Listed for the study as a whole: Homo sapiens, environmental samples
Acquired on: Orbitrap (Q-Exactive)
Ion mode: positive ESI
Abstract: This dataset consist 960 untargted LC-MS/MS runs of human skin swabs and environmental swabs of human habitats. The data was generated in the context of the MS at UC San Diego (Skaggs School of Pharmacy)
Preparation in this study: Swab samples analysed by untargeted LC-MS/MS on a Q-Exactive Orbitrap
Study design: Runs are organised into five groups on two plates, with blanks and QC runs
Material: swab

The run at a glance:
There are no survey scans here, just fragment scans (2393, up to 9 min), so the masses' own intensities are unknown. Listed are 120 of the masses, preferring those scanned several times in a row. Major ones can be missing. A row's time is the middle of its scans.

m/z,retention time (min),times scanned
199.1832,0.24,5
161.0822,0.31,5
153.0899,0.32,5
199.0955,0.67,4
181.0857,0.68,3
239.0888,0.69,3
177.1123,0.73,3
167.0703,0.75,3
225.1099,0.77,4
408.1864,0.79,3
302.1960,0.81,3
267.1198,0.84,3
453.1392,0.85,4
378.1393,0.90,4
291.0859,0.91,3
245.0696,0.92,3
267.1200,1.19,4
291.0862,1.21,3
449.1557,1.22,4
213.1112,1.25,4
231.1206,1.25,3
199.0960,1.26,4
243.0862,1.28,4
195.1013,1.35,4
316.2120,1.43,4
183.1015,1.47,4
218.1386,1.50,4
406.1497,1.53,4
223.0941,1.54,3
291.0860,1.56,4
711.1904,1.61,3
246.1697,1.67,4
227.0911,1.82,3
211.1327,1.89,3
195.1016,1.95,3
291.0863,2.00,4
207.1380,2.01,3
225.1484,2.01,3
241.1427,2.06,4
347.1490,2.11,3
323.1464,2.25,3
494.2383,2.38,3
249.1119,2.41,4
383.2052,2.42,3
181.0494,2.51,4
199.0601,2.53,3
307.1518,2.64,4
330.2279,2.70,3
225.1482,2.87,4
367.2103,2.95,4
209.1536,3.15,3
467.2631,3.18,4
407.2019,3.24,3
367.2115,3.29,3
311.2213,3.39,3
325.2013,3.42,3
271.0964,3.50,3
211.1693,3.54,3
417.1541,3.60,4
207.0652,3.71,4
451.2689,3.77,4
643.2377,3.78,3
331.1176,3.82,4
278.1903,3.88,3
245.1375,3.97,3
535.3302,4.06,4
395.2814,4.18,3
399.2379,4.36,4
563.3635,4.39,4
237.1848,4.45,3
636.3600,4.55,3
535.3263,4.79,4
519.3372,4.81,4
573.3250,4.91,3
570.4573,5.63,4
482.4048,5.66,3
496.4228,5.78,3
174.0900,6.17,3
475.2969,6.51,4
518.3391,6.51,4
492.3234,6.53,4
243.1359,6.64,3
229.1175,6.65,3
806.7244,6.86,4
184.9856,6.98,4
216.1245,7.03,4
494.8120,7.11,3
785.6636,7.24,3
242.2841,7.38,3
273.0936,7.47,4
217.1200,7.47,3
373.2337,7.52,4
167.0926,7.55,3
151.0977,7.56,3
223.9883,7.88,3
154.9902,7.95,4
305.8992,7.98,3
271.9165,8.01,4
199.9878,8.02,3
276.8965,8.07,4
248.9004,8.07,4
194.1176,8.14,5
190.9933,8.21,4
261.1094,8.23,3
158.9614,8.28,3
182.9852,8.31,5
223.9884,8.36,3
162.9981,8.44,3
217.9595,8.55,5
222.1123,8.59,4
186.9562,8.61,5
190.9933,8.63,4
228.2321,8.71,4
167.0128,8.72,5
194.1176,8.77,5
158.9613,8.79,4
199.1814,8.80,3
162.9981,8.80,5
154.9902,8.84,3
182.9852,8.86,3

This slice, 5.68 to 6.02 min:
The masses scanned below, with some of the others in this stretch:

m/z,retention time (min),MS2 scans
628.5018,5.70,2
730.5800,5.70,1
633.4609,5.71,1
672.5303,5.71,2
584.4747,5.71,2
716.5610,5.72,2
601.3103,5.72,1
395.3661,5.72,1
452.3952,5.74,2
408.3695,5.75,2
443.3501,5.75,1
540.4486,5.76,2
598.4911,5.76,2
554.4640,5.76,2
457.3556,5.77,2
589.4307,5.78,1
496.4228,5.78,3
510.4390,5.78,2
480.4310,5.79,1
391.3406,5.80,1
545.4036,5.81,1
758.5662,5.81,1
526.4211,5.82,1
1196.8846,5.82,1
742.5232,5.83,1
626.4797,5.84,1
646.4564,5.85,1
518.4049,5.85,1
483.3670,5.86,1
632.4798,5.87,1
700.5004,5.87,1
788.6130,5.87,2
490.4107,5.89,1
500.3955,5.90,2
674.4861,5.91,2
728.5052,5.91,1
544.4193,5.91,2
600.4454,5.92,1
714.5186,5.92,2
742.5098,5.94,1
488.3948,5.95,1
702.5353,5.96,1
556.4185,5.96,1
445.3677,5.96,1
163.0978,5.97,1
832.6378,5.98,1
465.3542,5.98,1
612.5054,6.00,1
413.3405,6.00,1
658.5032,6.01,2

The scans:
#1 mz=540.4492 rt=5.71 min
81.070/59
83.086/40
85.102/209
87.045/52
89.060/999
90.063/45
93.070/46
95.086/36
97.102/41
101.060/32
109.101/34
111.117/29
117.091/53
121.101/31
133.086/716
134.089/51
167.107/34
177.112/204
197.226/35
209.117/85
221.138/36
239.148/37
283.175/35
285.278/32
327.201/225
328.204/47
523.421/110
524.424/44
Tentatively CCCCCCCCCCCCCCOCCOCCOCCOCCOCCOCCOCCO or a related isomer (C28H58O8, [M+NH4]+). Class: Organooxygen compounds.
Peak assignments: 81.070 C6H9+ | 85.102 C6H13+ | 87.045 C4H7O2+ | 93.070 C7H9+ | 97.102 C7H13+ | 117.091 C6H13O2+ | 209.117 C12H17O3+ | 327.201 C14H31O8+ | 523.421 C28H59O8+ loss of NH3

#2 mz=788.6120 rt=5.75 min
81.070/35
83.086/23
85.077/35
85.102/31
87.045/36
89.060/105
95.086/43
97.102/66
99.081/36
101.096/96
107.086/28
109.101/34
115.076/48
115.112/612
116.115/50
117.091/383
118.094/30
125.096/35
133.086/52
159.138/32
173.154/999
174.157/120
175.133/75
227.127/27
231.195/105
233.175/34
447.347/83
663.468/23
Best ion formula, uncertain: C40H86NO13+. This scan alone may not settle the call.
Peak assignments: 89.060 C4H9O2+ | 95.086 C7H11+ | 97.102 C7H13+ | 101.096 C6H13O+ | 115.076 C6H11O2+ | 115.112 C7H15O+ | 117.091 C6H13O2+ | 173.154 C10H21O2+ | 175.133 C9H19O3+ | 231.195 C13H27O3+
Candidates for C40H82O13 [M+NH4]+, with the chance of each: 0.24 CCCCCCCCCCCCCCCCOCCOCCOCCOCCOCCOCCOCCOCCOCCOCCOCCOCCO | 0.03 CCCCCCCCC(CCCCCC)COCCOCCOCCOCCOCCOCCOCCOCCOCCOCCOCCOCCO | 0.73 something else

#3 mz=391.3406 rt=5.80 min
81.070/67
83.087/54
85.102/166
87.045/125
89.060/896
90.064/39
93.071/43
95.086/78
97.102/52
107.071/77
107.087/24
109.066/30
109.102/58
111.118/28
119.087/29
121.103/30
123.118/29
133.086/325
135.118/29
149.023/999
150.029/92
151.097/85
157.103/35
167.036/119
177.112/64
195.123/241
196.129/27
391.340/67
Composition C22H47O5+; not identified further. Class: Organooxygen compounds.
Peak assignments: 81.070 C6H9+ | 85.102 C6H13+ | 87.045 C4H7O2+ | 95.086 C7H11+ | 97.102 C7H13+ | 107.071 C4H11O3+ | 109.102 C8H13+ | 151.097 C6H15O4+ | 195.123 C8H19O5+ loss of C14H28 | 391.340 C22H47O5+ precursor

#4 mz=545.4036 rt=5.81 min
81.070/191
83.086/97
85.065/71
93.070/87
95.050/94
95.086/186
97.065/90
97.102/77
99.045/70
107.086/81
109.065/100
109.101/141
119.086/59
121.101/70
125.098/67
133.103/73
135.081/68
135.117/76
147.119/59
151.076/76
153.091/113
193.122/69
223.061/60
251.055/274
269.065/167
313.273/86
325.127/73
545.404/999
Elutes with scan 1, and together they fit one molecule, C28H58O8, as [M+NH4]+ there and [M+Na]+ here. So this ion is probably C28H58NaO8+.
Peak assignments: 81.070 C6H9+ | 83.086 C6H11+ | 85.065 C5H9O+ | 93.070 C7H9+ | 95.050 C6H7O+ | 95.086 C7H11+ | 97.065 C6H9O+ | 97.102 C7H13+ | 99.045 C5H7O2+ | 107.086 C8H11+ | 109.065 C7H9O+ | 109.101 C8H13+ | 119.086 C9H11+ | 135.117 C10H15+ | 151.076 C9H11O2+ | 193.122 C12H17O2+ | 313.273 C19H37O3+ | 545.404 C28H58NaO8+ precursor

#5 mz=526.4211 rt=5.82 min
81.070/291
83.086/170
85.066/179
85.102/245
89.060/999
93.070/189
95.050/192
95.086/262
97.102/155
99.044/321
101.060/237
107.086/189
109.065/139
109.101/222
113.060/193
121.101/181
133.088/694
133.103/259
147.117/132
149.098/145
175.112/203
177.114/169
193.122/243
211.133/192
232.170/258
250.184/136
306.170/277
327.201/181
Fragments with one fitting formula: 147.117 C11H15+, 113.060 C6H9O2+, 109.101 C8H13+, 109.065 C7H9O+, 107.086 C8H11+, 101.060 C5H9O2+, 99.044 C5H7O2+, 97.102 C7H13+, 95.086 C7H11+, 95.050 C6H7O+, 93.070 C7H9+, 89.060 C4H9O2+, 85.102 C6H13+, 83.086 C6H11+, 81.070 C6H9+. Often a marker: 89.060 (polyethylene glycol unit); isomers are possible. Formula: undetermined. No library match.

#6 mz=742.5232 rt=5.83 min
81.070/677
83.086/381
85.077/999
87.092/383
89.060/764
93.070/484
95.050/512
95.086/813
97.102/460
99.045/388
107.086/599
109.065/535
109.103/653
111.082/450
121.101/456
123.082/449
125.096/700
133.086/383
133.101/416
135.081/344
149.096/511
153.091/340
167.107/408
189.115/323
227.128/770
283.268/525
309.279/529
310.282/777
Fragments with one fitting formula: 109.065 C7H9O+, 107.086 C8H11+, 99.045 C5H7O2+, 97.102 C7H13+, 95.086 C7H11+, 95.050 C6H7O+, 93.070 C7H9+, 89.060 C4H9O2+, 87.092 C4H11N2+, 85.077 C4H9N2+, 83.086 C6H11+, 81.070 C6H9+. Often a marker: 89.060 (polyethylene glycol unit); isomers are possible. Formula: undetermined. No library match.

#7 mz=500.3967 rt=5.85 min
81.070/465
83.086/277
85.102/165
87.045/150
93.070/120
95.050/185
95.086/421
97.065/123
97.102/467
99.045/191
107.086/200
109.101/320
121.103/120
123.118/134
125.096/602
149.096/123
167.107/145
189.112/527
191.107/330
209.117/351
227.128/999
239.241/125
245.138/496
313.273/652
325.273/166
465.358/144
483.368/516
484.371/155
Best ion formula, uncertain: C28H54NO6+. This scan alone may not settle the call.
Peak assignments: 81.070 C6H9+ | 83.086 C6H11+ | 85.102 C6H13+ | 87.045 C4H7O2+ | 93.070 C7H9+ | 95.050 C6H7O+ | 95.086 C7H11+ | 97.065 C6H9O+ | 97.102 C7H13+ | 99.045 C5H7O2+ | 107.086 C8H11+ | 109.101 C8H13+ | 167.107 C10H15O2+ | 189.112 C9H17O4+ | 191.107 C12H15O2+ | 209.117 C12H17O3+ | 227.128 C12H19O4+ | 245.138 C12H21O5+ | 313.273 C19H37O3+ loss of C9H17NO3 | 325.273 C20H37O3+ loss of C8H17NO3 | 465.358 C28H49O5+ loss of H2O + NH3 | 483.368 C28H51O6+ loss of NH3

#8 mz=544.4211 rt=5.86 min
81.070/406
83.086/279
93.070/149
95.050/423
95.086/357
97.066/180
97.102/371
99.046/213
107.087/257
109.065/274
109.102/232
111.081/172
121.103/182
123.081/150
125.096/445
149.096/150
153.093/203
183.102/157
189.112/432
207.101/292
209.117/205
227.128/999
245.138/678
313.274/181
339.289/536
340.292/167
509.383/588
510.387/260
Best ion formula, uncertain: C30H58NO7+.
Peak assignments: 81.070 C6H9+ | 83.086 C6H11+ | 93.070 C7H9+ | 95.050 C6H7O+ | 95.086 C7H11+ | 97.102 C7H13+ | 109.065 C7H9O+ | 109.102 C8H13+ | 111.081 C7H11O+ | 183.102 C10H15O3+ | 189.112 C9H17O4+ | 207.101 C12H15O3+ | 209.117 C12H17O3+ | 227.128 C12H19O4+ | 245.138 C12H21O5+ | 313.274 C19H37O3+ | 339.289 C21H39O3+ | 509.383 C30H53O6+ loss of H2O + NH3

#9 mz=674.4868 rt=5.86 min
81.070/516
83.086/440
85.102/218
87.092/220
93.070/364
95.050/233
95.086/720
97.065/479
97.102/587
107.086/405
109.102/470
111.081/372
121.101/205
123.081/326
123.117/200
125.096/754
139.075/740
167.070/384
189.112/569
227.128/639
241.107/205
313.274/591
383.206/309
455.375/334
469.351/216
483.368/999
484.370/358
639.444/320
Best ion formula, uncertain: C36H68NO10+.
Peak assignments: 81.070 C6H9+ | 83.086 C6H11+ | 85.102 C6H13+ | 93.070 C7H9+ | 95.050 C6H7O+ | 95.086 C7H11+ | 97.065 C6H9O+ | 97.102 C7H13+ | 107.086 C8H11+ | 109.102 C8H13+ | 111.081 C7H11O+ | 123.117 C9H15+ | 139.075 C8H11O2+ | 167.070 C9H11O3+ | 189.112 C9H17O4+ | 227.128 C12H19O4+ | 241.107 C12H17O5+ | 313.274 C19H37O3+ | 455.375 C27H51O5+ | 469.351 C27H49O6+ | 483.368 C28H51O6+ loss of C8H17NO4 | 639.444 C36H63O9+ loss of H2O + NH3

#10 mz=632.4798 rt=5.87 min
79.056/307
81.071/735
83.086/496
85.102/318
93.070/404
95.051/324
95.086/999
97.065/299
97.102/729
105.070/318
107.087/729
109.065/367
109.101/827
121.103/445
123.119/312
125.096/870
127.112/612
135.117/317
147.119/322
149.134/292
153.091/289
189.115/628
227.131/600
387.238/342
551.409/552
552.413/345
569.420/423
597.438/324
Fragments with one fitting formula: 135.117 C10H15+, 127.112 C8H15O+, 109.101 C8H13+, 109.065 C7H9O+, 105.070 C8H9+, 97.102 C7H13+, 97.065 C6H9O+, 95.086 C7H11+, 93.070 C7H9+, 85.102 C6H13+, 83.086 C6H11+. Formula: undetermined. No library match.

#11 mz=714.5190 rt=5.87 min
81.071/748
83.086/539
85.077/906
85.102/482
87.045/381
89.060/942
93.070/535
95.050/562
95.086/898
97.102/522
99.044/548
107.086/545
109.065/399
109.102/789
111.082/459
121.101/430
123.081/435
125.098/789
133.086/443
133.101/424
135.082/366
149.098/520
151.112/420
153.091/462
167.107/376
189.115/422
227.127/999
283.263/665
Fragments with one fitting formula: 151.112 C10H15O+, 109.102 C8H13+, 109.065 C7H9O+, 107.086 C8H11+, 99.044 C5H7O2+, 97.102 C7H13+, 95.086 C7H11+, 95.050 C6H7O+, 93.070 C7H9+, 89.060 C4H9O2+, 85.102 C6H13+, 85.077 C4H9N2+, 83.086 C6H11+, 81.071 C6H9+. Often a marker: 89.060 (polyethylene glycol unit); isomers are possible. Formula: undetermined. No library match.

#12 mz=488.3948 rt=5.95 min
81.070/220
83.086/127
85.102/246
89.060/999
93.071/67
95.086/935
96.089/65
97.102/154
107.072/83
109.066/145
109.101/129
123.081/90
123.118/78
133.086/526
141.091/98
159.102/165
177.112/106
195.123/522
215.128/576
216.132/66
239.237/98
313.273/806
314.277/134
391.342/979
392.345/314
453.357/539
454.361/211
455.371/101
Best ion formula, uncertain: C27H54NO6+.
Peak assignments: 81.070 C6H9+ | 83.086 C6H11+ | 85.102 C6H13+ | 93.071 C7H9+ | 95.086 C7H11+ | 97.102 C7H13+ | 109.101 C8H13+ | 141.091 C8H13O2+ | 159.102 C8H15O3+ | 195.123 C8H19O5+ | 215.128 C11H19O4+ | 239.237 C16H31O+ | 313.273 C19H37O3+ loss of C8H17NO3 | 391.342 C22H47O5+ loss of C5H7NO | 453.357 C27H49O5+ loss of H2O + NH3

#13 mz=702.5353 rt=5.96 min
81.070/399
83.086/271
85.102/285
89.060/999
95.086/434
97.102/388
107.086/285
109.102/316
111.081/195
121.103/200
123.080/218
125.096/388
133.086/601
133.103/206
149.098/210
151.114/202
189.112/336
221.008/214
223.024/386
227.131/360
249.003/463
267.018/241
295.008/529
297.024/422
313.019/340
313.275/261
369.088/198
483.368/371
Best ion formula, uncertain: C35H76NO12+. This scan alone may not settle the call.
Peak assignments: 81.070 C6H9+ | 83.086 C6H11+ | 85.102 C6H13+ | 89.060 C4H9O2+ | 95.086 C7H11+ | 97.102 C7H13+ | 107.086 C8H11+ | 109.102 C8H13+ | 111.081 C7H11O+ | 189.112 C9H17O4+ | 227.131 C15H17NO+• | 313.275 C19H37O3+

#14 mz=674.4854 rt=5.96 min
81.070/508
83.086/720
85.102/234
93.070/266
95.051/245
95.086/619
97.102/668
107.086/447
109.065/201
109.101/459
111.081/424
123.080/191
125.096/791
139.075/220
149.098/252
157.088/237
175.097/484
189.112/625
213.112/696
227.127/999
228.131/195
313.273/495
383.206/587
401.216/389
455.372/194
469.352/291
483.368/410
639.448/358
Composition C36H68NO10+; not identified further. Class: Glycerolipids.
Peak assignments: 81.070 C6H9+ | 83.086 C6H11+ | 85.102 C6H13+ | 93.070 C7H9+ | 95.086 C7H11+ | 97.102 C7H13+ | 107.086 C8H11+ | 109.065 C7H9O+ | 109.101 C8H13+ | 111.081 C7H11O+ | 139.075 C8H11O2+ | 157.088 C11H11N+• | 175.097 C8H15O4+ | 189.112 C9H17O4+ | 213.112 C11H17O4+ | 227.127 C12H19O4+ | 313.273 C19H37O3+ | 401.216 C20H33O8+ | 455.372 C27H51O5+ | 469.352 C27H49O6+ | 483.368 C28H51O6+ loss of C8H17NO4 | 639.448 C36H63O9+ loss of H2O + NH3

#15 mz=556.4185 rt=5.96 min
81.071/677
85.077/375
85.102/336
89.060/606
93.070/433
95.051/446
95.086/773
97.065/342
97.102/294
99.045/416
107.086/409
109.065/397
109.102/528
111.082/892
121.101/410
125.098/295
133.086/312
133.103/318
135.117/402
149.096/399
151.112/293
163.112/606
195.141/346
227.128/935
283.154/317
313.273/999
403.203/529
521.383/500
Likely formula C31H54O7 ([M+NH4]+, ion C31H58NO7+). Class: Glycerolipids. This scan alone may not settle the call.
Peak assignments: 81.071 C6H9+ | 85.102 C6H13+ | 93.070 C7H9+ | 95.086 C7H11+ | 97.065 C6H9O+ | 97.102 C7H13+ | 99.045 C5H7O2+ | 107.086 C8H11+ | 109.065 C7H9O+ | 109.102 C8H13+ | 135.117 C10H15+ | 151.112 C10H15O+ | 163.112 C11H15O+ | 227.128 C12H19O4+ | 283.154 C15H23O5+ | 313.273 C19H37O3+ | 521.383 C31H53O6+ loss of H2O + NH3

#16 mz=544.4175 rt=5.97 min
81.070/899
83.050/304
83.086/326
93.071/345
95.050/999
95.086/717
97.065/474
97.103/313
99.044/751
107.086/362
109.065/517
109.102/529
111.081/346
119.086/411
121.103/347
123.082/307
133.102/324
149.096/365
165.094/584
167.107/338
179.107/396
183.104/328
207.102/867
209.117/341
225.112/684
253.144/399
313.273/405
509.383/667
Best ion formula, uncertain: C30H58NO7+. This scan alone may not settle the call.
Peak assignments: 81.070 C6H9+ | 83.050 C5H7O+ | 83.086 C6H11+ | 95.050 C6H7O+ | 95.086 C7H11+ | 97.065 C6H9O+ | 99.044 C5H7O2+ | 107.086 C8H11+ | 109.065 C7H9O+ | 109.102 C8H13+ | 111.081 C7H11O+ | 119.086 C9H11+ | 167.107 C10H15O2+ | 179.107 C11H15O2+ | 183.104 C13H13N+• | 207.102 C12H15O3+ | 209.117 C12H17O3+ | 225.112 C12H17O4+ | 253.144 C14H21O4+ | 313.273 C19H37O3+ | 509.383 C30H53O6+ loss of H2O + NH3

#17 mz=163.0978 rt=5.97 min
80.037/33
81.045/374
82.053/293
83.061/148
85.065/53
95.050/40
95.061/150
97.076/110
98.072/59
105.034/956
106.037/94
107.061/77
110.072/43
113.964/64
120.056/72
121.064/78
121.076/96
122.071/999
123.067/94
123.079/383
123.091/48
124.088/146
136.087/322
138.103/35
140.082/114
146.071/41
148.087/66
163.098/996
Composition C8H11N4+; not identified further.
Peak assignments: 81.045 C4H5N2+ loss of C4H6N2 | 83.061 C4H7N2+ loss of C4H4N2 | 95.061 C5H7N2+ loss of C3H4N2 | 97.076 C5H9N2+ loss of C3H2N2 | 98.072 C4H8N3+ loss of C4H3N | 107.061 C6H7N2+ loss of C2H4N2 | 110.072 C5H8N3+ loss of C3H3N | 120.056 C6H6N3+ loss of C2H5N | 121.076 C7H9N2+ loss of CH2N2 | 122.071 C6H8N3+ loss of C2H3N | 124.088 C6H10N3+ loss of C2HN | 136.087 C7H10N3+ loss of HCN | 146.071 C8H8N3+ loss of NH3 | 163.098 C8H11N4+ precursor

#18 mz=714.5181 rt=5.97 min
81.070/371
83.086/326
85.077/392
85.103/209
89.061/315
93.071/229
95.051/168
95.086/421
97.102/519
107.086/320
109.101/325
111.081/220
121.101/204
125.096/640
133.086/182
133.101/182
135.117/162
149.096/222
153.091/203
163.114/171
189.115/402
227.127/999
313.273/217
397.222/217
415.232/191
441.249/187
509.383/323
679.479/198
Best ion formula, uncertain: C39H72NO10+.
Peak assignments: 81.070 C6H9+ | 83.086 C6H11+ | 95.086 C7H11+ | 97.102 C7H13+ | 107.086 C8H11+ | 109.101 C8H13+ | 111.081 C7H11O+ | 135.117 C10H15+ | 189.115 C12H15NO+• | 227.127 C12H19O4+ | 313.273 C19H37O3+ | 397.222 C21H33O7+ | 415.232 C21H35O8+ | 441.249 C23H37O8+ | 509.383 C30H53O6+ | 679.479 C39H67O9+ loss of H2O + NH3

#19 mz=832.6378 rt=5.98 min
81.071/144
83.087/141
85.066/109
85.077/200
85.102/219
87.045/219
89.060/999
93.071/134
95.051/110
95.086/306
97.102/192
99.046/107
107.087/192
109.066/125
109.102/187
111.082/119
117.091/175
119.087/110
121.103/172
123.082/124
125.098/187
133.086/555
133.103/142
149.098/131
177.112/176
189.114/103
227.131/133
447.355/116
Tentatively CCCCCCCCCCCCCCCCOCCOCCOCCOCCOCCOCCOCCOCCOCCOCCOCCOCCOCCO or a related isomer (C42H86O14, [M+NH4]+). Class: Organooxygen compounds. This scan alone may not settle the call.
Peak assignments: 85.102 C6H13+ | 89.060 C4H9O2+ | 95.086 C7H11+ | 97.102 C7H13+ | 109.102 C8H13+ | 117.091 C6H13O2+ | 177.112 C8H17O4+ | 189.114 C12H15NO+• | 227.131 C15H17NO+•

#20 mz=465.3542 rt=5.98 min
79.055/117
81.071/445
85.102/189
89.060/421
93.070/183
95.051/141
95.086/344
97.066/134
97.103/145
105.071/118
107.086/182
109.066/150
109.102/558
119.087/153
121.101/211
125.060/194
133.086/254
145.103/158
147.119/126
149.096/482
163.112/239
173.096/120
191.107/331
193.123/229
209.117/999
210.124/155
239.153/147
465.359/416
Fragments with one fitting formula: 163.112 C11H15O+, 125.060 C7H9O2+, 109.102 C8H13+, 107.086 C8H11+, 95.086 C7H11+, 93.070 C7H9+, 89.060 C4H9O2+, 85.102 C6H13+, 79.055 C6H7+. Often a marker: 89.060 (polyethylene glycol unit); isomers are possible. Formula: undetermined. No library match.

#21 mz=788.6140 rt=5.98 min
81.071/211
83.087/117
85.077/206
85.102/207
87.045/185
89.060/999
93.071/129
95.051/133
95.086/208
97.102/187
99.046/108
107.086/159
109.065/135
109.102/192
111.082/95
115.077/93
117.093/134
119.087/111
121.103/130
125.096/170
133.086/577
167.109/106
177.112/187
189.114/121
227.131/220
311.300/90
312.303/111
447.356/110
Fragments with one fitting formula: 109.102 C8H13+, 109.065 C7H9O+, 107.086 C8H11+, 97.102 C7H13+, 95.086 C7H11+, 89.060 C4H9O2+, 87.045 C4H7O2+, 85.102 C6H13+, 85.077 C4H9N2+, 81.071 C6H9+. Often a marker: 89.060 (polyethylene glycol unit); isomers are possible. Formula: undetermined. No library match.

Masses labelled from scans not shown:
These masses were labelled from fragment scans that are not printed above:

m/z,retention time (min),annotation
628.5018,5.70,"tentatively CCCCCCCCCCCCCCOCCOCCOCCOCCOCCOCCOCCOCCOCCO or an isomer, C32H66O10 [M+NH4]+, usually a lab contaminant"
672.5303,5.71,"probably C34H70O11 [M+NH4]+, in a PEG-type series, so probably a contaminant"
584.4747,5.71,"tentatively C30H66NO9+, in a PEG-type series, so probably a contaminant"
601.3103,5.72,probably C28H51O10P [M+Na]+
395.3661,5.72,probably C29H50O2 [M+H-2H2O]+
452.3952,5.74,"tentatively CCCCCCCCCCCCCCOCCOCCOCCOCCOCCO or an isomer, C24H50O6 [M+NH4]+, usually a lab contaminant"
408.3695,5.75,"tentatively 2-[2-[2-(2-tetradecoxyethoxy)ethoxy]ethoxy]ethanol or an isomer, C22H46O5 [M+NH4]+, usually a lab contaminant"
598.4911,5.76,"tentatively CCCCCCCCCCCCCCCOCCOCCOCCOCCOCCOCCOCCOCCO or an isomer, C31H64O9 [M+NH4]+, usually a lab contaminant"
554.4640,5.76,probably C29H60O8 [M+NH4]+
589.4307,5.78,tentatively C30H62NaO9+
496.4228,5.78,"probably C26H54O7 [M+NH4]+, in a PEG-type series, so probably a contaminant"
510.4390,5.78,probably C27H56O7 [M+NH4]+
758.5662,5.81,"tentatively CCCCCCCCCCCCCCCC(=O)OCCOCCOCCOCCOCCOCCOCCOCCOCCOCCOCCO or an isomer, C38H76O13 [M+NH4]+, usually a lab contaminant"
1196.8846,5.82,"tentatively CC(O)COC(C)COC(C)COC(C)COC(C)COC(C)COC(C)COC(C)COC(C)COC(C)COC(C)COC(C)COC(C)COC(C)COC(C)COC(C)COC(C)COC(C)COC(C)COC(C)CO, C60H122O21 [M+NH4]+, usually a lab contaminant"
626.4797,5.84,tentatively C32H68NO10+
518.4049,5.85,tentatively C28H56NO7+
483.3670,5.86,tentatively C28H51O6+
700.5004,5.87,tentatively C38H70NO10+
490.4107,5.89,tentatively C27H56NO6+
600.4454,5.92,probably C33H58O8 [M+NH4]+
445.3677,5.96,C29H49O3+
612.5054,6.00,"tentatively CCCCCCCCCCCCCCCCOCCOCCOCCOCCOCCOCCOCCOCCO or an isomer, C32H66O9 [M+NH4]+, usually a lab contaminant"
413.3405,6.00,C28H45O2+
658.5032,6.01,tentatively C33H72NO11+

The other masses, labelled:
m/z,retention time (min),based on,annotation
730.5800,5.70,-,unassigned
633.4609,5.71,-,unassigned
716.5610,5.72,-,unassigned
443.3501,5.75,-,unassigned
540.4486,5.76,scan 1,"tentatively CCCCCCCCCCCCCCOCCOCCOCCOCCOCCOCCOCCO or an isomer, C28H58O8 [M+NH4]+, usually a lab contaminant"
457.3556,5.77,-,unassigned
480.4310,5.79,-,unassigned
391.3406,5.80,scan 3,C22H47O5+
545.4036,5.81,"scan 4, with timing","probably [M+Na]+ of the molecule that gives 540.4486 (tentatively CCCCCCCCCCCCCCOCCOCCOCCOCCOCCOCCOCCO or an isomer), usually a lab contaminant"
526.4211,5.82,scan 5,unassigned
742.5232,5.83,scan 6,unassigned
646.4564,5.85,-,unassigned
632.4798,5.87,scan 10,unassigned
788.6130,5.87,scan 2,tentatively C40H86NO13+
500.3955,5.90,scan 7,tentatively C28H54NO6+
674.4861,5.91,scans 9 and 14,tentatively C36H68NO10+
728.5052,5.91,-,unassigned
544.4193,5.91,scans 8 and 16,tentatively C30H58NO7+
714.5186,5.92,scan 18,tentatively C39H72NO10+
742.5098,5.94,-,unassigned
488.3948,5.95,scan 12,tentatively C27H54NO6+
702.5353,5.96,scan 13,tentatively C35H76NO12+
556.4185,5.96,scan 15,probably C31H54O7 [M+NH4]+
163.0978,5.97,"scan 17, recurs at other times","C8H11N4+ (perhaps background, or a peak's tail)"
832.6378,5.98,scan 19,"tentatively CCCCCCCCCCCCCCCCOCCOCCOCCOCCOCCOCCOCCOCCOCCOCCOCCOCCOCCO or an isomer, C42H86O14 [M+NH4]+, usually a lab contaminant"
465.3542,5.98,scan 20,unassigned

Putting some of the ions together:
- At 5.76 min, 2 masses probably come from one molecule, tentatively CCCCCCCCCCCCCCOCCOCCOCCOCCOCCOCCOCCO or an isomer (C28H58O8), usually a lab contaminant: 540.4486 [M+NH4]+ and 545.4036 [M+Na]+.